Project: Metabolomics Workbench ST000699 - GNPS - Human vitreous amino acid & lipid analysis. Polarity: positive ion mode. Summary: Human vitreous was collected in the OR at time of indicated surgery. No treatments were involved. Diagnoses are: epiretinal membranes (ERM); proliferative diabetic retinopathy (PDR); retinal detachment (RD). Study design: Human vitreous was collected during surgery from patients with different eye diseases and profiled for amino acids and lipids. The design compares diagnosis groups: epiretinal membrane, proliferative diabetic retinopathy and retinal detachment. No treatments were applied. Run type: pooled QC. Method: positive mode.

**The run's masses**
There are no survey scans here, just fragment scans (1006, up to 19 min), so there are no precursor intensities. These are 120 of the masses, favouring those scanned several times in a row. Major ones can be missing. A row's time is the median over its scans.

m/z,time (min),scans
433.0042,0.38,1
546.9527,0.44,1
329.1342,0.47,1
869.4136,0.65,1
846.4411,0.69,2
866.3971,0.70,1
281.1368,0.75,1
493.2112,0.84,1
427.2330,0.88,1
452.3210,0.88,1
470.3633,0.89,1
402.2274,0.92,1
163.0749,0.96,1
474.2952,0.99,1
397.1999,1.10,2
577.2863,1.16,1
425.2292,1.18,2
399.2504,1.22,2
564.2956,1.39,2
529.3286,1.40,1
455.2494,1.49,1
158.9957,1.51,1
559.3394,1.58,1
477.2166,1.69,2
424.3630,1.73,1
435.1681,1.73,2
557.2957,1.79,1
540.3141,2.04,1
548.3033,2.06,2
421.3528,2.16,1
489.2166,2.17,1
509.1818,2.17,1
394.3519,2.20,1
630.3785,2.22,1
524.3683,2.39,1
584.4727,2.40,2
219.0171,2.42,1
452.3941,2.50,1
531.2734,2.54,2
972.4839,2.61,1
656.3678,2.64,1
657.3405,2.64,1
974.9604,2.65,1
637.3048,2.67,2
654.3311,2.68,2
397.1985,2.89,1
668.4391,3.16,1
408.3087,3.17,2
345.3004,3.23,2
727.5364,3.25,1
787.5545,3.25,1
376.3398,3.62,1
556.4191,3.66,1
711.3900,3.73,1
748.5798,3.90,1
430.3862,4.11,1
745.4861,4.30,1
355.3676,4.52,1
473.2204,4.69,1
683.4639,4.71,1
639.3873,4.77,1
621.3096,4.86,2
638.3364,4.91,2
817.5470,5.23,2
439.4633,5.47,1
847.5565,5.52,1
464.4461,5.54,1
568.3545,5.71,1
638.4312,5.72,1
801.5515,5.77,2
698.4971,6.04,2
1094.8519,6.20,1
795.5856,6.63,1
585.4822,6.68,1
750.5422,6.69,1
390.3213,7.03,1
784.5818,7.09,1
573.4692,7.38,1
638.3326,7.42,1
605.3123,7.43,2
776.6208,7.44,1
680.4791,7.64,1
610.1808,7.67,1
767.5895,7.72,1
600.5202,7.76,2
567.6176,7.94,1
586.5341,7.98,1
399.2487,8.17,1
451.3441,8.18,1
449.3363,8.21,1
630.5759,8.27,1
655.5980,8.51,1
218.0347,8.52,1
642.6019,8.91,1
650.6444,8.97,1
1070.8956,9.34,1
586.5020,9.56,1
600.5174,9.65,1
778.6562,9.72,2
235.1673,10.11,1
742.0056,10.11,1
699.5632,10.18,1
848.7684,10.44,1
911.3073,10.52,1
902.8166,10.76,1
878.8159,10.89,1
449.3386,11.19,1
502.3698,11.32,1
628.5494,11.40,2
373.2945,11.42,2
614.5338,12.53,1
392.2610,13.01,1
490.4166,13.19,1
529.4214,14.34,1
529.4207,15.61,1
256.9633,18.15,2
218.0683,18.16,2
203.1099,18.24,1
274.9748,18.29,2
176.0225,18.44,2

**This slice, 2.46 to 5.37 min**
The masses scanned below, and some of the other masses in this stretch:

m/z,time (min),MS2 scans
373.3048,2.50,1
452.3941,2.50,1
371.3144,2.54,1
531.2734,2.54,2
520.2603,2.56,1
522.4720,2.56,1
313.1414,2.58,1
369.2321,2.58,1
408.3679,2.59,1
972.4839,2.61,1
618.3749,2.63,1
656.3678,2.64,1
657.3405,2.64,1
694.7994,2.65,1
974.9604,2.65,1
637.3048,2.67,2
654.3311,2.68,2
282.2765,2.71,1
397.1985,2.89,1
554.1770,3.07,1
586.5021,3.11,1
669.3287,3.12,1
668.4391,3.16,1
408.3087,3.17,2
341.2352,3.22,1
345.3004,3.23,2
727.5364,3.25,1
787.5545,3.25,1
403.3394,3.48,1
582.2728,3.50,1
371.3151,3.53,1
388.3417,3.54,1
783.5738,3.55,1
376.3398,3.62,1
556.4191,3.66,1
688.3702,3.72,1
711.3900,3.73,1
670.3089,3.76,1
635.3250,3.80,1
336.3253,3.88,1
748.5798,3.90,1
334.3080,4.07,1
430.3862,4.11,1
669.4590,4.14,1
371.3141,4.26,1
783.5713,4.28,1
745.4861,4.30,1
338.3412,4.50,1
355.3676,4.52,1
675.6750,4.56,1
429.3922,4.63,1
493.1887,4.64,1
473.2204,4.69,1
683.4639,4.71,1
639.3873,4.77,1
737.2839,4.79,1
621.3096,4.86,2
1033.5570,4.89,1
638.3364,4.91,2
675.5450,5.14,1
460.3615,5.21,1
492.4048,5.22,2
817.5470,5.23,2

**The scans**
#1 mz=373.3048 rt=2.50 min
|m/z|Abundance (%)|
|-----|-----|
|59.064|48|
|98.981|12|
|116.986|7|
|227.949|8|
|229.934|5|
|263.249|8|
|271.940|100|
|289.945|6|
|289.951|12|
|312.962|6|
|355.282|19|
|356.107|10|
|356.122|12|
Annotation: Ion formula C20H41N2O4+; adduct and structure open. This ion alone may not settle the call. Some main peaks are unassigned, so the spectrum may be mixed.

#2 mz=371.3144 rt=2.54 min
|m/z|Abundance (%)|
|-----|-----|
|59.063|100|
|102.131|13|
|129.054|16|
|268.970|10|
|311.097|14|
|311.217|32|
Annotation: Ion formula C22H43O4+; adduct and structure open. This scan alone may not settle the call.

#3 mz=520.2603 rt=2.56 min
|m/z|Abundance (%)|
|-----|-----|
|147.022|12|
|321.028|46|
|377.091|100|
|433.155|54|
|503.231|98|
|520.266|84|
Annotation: Ranked ion formulas (unconfirmed): C29H38F3NO2P+ 0.14.

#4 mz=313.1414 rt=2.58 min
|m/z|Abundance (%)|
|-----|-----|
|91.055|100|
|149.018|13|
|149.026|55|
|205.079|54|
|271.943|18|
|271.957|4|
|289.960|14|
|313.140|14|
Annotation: Ion formula probably C19H21O4+. This scan alone may not settle the call. Some main peaks are unassigned, so the spectrum may be mixed.

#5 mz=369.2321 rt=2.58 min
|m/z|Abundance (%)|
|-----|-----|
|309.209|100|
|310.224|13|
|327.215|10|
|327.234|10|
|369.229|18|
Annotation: Ranked ion formulas (unconfirmed): C23H30FN2O+ 0.10.

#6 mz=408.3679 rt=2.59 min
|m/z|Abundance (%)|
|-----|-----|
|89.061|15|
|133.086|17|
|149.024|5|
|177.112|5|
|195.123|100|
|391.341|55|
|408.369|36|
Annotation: Tentatively 2-[2-[2-(2-tetradecoxyethoxy)ethoxy]ethoxy]ethanol, CCCCCCCCCCCCCCOCCOCCOCCOCCO or a related isomer (C22H46O5, [M+NH4]+). Class: Organooxygen compounds.
Fragment ions: 195.123 = C8H19O5+; 391.341 = C22H47O5+ loss of NH3; 408.369 = C22H50NO5+ (precursor)

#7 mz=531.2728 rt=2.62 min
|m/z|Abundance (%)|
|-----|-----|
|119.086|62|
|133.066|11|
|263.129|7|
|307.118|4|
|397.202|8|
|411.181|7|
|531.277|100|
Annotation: Ion formula probably C33H39O6+. This ion alone may not settle the call.
Fragment ions: 119.086 = C9H11+; 133.066 = C9H9O+; 263.129 = C15H19O4+; 307.118 = C16H19O6+; 397.202 = C24H29O5+ loss of C9H10O; 411.181 = C24H27O6+ loss of C9H12; 531.277 = C33H39O6+ (precursor)

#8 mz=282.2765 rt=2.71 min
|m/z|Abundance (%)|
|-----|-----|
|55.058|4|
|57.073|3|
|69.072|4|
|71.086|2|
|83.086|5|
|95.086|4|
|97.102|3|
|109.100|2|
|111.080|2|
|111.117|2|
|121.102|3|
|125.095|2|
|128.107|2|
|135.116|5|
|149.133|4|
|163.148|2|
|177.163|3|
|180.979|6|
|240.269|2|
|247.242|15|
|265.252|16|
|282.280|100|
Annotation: A weak lead: FA 18:1 amide, C18H35NO, [M+H]+.
Fragment ions: 71.086 = C5H11+; 83.086 = C6H11+ loss of C12H25NO; 95.086 = C7H11+ loss of C11H25NO; 97.102 = C7H13+ loss of C11H23NO; 109.100 = C8H13+ loss of C10H23NO; 111.080 = C7H11O+ loss of C11H25N; 111.117 = C8H15+ loss of C10H21NO; 125.095 = C8H13O+ loss of C10H23N; 128.107 = C7H14NO+ loss of C11H22; 135.116 = C10H15+; 149.133 = C11H17+; 240.269 = C16H34N+ loss of C2H2O; 247.242 = C18H31+ loss of H2O + NH3; 265.252 = C18H33O+ loss of NH3; 282.280 = C18H36NO+ (precursor)

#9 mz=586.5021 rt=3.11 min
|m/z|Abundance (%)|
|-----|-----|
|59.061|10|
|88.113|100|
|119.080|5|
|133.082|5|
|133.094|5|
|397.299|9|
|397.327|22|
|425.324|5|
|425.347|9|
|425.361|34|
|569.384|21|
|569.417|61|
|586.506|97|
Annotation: Low-mass fragments fit 88.113 C5H14N+, 59.061 C2H7N2+.

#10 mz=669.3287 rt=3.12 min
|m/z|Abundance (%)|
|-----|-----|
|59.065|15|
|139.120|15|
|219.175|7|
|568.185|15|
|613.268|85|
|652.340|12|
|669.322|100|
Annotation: Ranked ion formulas (unconfirmed): C41H46N2NaO5+ 0.19. Precursor loses C4H8 to 613.268.

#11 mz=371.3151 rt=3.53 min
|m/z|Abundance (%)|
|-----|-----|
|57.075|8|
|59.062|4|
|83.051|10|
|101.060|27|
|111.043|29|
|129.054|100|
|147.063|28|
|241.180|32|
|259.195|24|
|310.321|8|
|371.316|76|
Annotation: Ion formula C22H43O4+; adduct and structure open. Class: Fatty Acyls.
Fragment ions: 101.060 = C5H9O2+; 111.043 = C6H7O2+; 129.054 = C6H9O3+; 241.180 = C14H25O3+ loss of C8H18O; 371.316 = C22H43O4+ (precursor)

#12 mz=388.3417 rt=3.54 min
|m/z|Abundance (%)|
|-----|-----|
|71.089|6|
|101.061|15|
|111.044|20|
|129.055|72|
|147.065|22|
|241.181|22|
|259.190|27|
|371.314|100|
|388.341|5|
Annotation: Ion formula C22H46NO4+; adduct and structure open. Class: Fatty Acyls.
Fragment ions: 101.061 = C5H9O2+; 111.044 = C6H7O2+; 129.055 = C6H9O3+; 147.065 = C6H11O4+; 259.190 = C14H27O4+ loss of C8H19N; 371.314 = C22H43O4+ loss of NH3; 388.341 = C22H46NO4+ (precursor)

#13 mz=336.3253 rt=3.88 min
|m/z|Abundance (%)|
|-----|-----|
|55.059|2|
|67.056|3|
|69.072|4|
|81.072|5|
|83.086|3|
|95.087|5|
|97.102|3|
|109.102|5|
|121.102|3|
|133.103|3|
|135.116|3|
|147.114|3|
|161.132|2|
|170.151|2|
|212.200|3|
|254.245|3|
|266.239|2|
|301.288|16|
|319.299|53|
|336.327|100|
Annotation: Ion formula C22H42NO+; adduct and structure open.
Fragment ions: 83.086 = C6H11+; 97.102 = C7H13+; 121.102 = C9H13+; 135.116 = C10H15+; 161.132 = C12H17+; 212.200 = C13H26NO+ loss of C9H16; 301.288 = C22H37+ loss of H2O + NH3; 319.299 = C22H39O+ loss of NH3; 336.327 = C22H42NO+ (precursor)

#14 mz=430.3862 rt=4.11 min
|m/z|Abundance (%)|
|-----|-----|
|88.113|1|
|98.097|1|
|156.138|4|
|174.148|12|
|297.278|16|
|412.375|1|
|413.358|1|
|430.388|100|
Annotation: Ion C25H52NO4+, likely [M+H]+ of C25H51NO4; structure open.
Structure candidates for C25H51NO4 [M+H]+, most likely first: CCCCCCCCCCCCCCCC(=O)OC(C)CN(CC(C)O)CC(C)O (in silico): 0.17; something else: 0.83
Fragment ions: 88.113 = C5H14N+; 98.097 = C6H12N+; 156.138 = C9H18NO+; 174.148 = C9H20NO2+; 297.278 = C19H37O2+ loss of C6H15NO2; 430.388 = C25H52NO4+ (precursor)

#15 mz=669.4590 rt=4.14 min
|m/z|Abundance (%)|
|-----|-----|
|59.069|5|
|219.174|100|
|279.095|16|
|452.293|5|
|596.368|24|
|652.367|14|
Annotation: Ranked ion formulas (unconfirmed): C36H66N2O7P+ 0.10.

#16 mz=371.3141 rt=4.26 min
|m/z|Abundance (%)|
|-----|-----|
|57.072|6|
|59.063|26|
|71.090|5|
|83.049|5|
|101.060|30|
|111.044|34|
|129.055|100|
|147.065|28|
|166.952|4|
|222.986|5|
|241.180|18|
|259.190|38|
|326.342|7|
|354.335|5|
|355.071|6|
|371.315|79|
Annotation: Ion C22H43O4+, likely [M+H]+ of C22H42O4; structure open.
Fragment ions: 83.049 = C5H7O+; 101.060 = C5H9O2+; 111.044 = C6H7O2+; 129.055 = C6H9O3+; 147.065 = C6H11O4+; 241.180 = C14H25O3+ loss of C8H18O; 259.190 = C14H27O4+ loss of C8H16; 371.315 = C22H43O4+ (precursor)

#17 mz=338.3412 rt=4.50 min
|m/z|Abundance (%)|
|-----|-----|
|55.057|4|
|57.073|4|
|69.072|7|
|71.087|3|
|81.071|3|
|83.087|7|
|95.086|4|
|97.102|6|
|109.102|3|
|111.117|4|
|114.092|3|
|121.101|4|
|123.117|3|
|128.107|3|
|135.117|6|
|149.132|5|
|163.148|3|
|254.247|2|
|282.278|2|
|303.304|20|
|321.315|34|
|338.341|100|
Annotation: Ion formula C22H44NO+; adduct and structure open.
Fragment ions: 95.086 = C7H11+; 97.102 = C7H13+; 109.102 = C8H13+; 111.117 = C8H15+; 114.092 = C6H12NO+; 121.101 = C9H13+; 123.117 = C9H15+; 128.107 = C7H14NO+; 135.117 = C10H15+; 149.132 = C11H17+; 163.148 = C12H19+; 254.247 = C16H32NO+ loss of C6H12; 282.278 = C18H36NO+ loss of C4H8; 303.304 = C22H39+ loss of H2O + NH3; 321.315 = C22H41O+ loss of NH3; 338.341 = C22H44NO+ (precursor)

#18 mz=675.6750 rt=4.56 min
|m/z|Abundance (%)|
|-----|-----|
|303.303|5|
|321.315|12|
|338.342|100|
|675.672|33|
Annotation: Ion formula C44H87N2O2+; adduct and structure open.
Fragment ions: 303.303 = C22H39+; 321.315 = C22H41O+; 338.342 = C22H44NO+; 675.672 = C44H87N2O2+ (precursor)

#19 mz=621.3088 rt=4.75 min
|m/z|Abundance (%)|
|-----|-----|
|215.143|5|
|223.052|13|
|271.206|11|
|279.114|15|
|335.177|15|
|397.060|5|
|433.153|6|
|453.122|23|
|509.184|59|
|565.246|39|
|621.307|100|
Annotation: Ion C33H51O7P2+, likely [M+H]+ of C33H50O7P2; structure open. Class: Benzene and substituted derivatives.
Fragment ions: 215.143 = C15H19O+; 223.052 = C11H12O3P+; 271.206 = C19H27O+; 279.114 = C15H20O3P+; 335.177 = C19H28O3P+; 397.060 = C17H19O7P2+; 433.153 = C19H31O7P2+ loss of C14H20; 453.122 = C21H27O7P2+ loss of C12H24; 509.184 = C25H35O7P2+ loss of C8H16; 565.246 = C29H43O7P2+ loss of C4H8; 621.307 = C33H51O7P2+ (precursor)

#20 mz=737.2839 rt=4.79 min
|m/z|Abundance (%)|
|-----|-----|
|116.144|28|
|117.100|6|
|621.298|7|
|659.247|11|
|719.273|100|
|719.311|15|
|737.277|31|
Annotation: Precursor loses H2O to 719.273. Low-mass fragments fit 116.144 C7H18N+.

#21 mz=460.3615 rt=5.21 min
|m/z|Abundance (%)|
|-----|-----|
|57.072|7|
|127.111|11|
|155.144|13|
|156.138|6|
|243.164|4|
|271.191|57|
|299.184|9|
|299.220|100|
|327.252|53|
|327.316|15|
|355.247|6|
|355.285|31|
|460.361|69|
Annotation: Ion C25H50NO6+, likely [M+NH4]+ of C25H46O6; structure open. Class: Glycerolipids.
Fragment ions: 127.111 = C8H15O+; 155.144 = C10H19O+; 156.138 = C9H18NO+; 271.191 = C15H27O4+ loss of C10H23NO2; 299.220 = C17H31O4+ loss of C8H19NO2; 327.252 = C19H35O4+ loss of C6H15NO2; 355.285 = C21H39O4+ loss of C4H11NO2; 460.361 = C25H50NO6+ (precursor)

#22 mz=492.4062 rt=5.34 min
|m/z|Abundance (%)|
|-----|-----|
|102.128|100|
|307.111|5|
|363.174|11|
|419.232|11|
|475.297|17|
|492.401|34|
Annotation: Ranked ion formulas (unconfirmed): C30H54NO4+ 0.13. Low-mass fragments fit 102.128 C6H16N+.

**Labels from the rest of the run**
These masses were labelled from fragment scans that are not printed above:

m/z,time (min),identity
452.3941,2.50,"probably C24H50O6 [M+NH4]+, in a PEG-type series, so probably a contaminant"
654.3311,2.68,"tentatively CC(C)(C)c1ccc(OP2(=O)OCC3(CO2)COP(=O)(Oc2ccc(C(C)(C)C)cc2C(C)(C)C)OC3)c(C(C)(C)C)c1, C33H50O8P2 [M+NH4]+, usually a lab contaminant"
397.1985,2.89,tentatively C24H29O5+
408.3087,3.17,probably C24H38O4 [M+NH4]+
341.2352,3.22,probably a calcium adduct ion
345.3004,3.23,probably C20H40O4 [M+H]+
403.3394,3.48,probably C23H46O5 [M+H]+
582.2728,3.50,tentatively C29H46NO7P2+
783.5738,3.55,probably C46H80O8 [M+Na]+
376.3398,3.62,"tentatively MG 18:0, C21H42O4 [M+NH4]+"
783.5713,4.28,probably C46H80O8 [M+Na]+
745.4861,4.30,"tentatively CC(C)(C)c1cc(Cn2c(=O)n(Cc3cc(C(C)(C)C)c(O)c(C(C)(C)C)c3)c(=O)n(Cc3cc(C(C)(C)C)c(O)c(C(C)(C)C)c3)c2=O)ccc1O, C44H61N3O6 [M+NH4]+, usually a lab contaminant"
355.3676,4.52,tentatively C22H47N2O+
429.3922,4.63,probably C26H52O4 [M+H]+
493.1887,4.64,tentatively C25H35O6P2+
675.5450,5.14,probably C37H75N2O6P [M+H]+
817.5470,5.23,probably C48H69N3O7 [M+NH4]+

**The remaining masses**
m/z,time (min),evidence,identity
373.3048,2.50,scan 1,probably C20H41N2O4+ (the spectrum may be mixed)
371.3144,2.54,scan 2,probably C22H43O4+
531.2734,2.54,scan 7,tentatively C33H39O6+
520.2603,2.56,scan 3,not assigned
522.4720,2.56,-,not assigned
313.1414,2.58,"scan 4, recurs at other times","tentatively C19H21O4+ (the spectrum may be mixed) (perhaps background, or a peak's tail)"
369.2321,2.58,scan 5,not assigned
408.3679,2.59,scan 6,"tentatively 2-[2-[2-(2-tetradecoxyethoxy)ethoxy]ethoxy]ethanol or an isomer, C22H46O5 [M+NH4]+, usually a lab contaminant"
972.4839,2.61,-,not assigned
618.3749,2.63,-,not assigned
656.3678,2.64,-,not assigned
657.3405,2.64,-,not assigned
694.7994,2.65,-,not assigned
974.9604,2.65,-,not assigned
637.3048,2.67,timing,"probably [M+H]+ of the molecule that gives 654.3311 (C33H50O8P2), usually a lab contaminant"
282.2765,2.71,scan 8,"tentatively FA 18:1 amide, C18H35NO [M+H]+, usually a lab contaminant"
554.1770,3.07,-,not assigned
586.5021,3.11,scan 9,not assigned
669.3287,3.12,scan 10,not assigned
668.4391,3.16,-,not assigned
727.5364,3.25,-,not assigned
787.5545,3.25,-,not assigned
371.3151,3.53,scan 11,C22H43O4+
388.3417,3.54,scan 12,C22H46NO4+
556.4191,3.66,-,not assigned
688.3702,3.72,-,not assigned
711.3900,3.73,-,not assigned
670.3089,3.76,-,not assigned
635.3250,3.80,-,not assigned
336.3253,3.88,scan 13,C22H42NO+
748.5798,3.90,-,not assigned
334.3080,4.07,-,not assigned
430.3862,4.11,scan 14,probably C25H51NO4 [M+H]+
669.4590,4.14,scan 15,not assigned
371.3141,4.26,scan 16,probably C22H42O4 [M+H]+
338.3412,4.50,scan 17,C22H44NO+
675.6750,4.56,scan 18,C44H87N2O2+
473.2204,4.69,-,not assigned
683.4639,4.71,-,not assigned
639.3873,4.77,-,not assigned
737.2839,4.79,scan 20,not assigned
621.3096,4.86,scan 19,probably C33H50O7P2 [M+H]+
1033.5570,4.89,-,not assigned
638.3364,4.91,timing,probably [M+NH4]+ of the molecule that gives 621.3096 (C33H50O7P2)
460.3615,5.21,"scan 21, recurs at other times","probably C25H46O6 [M+NH4]+ (perhaps background, or a peak's tail)"
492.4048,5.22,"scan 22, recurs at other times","not assigned (perhaps background, or a peak's tail)"

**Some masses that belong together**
- At 2.68 min, 2 masses probably come from one molecule, tentatively CC(C)(C)c1ccc(OP2(=O)OCC3(CO2)COP(=O)(Oc2ccc(C(C)(C)C)cc2C(C)(C)C)OC3)c(C(C)(C)C)c1 (C33H50O8P2), usually a lab contaminant: 654.3311 [M+NH4]+ and 637.3048 [M+H]+.
- At 4.86 min, 2 masses probably come from one molecule, C33H50O7P2: 621.3096 [M+H]+ and 638.3364 [M+NH4]+.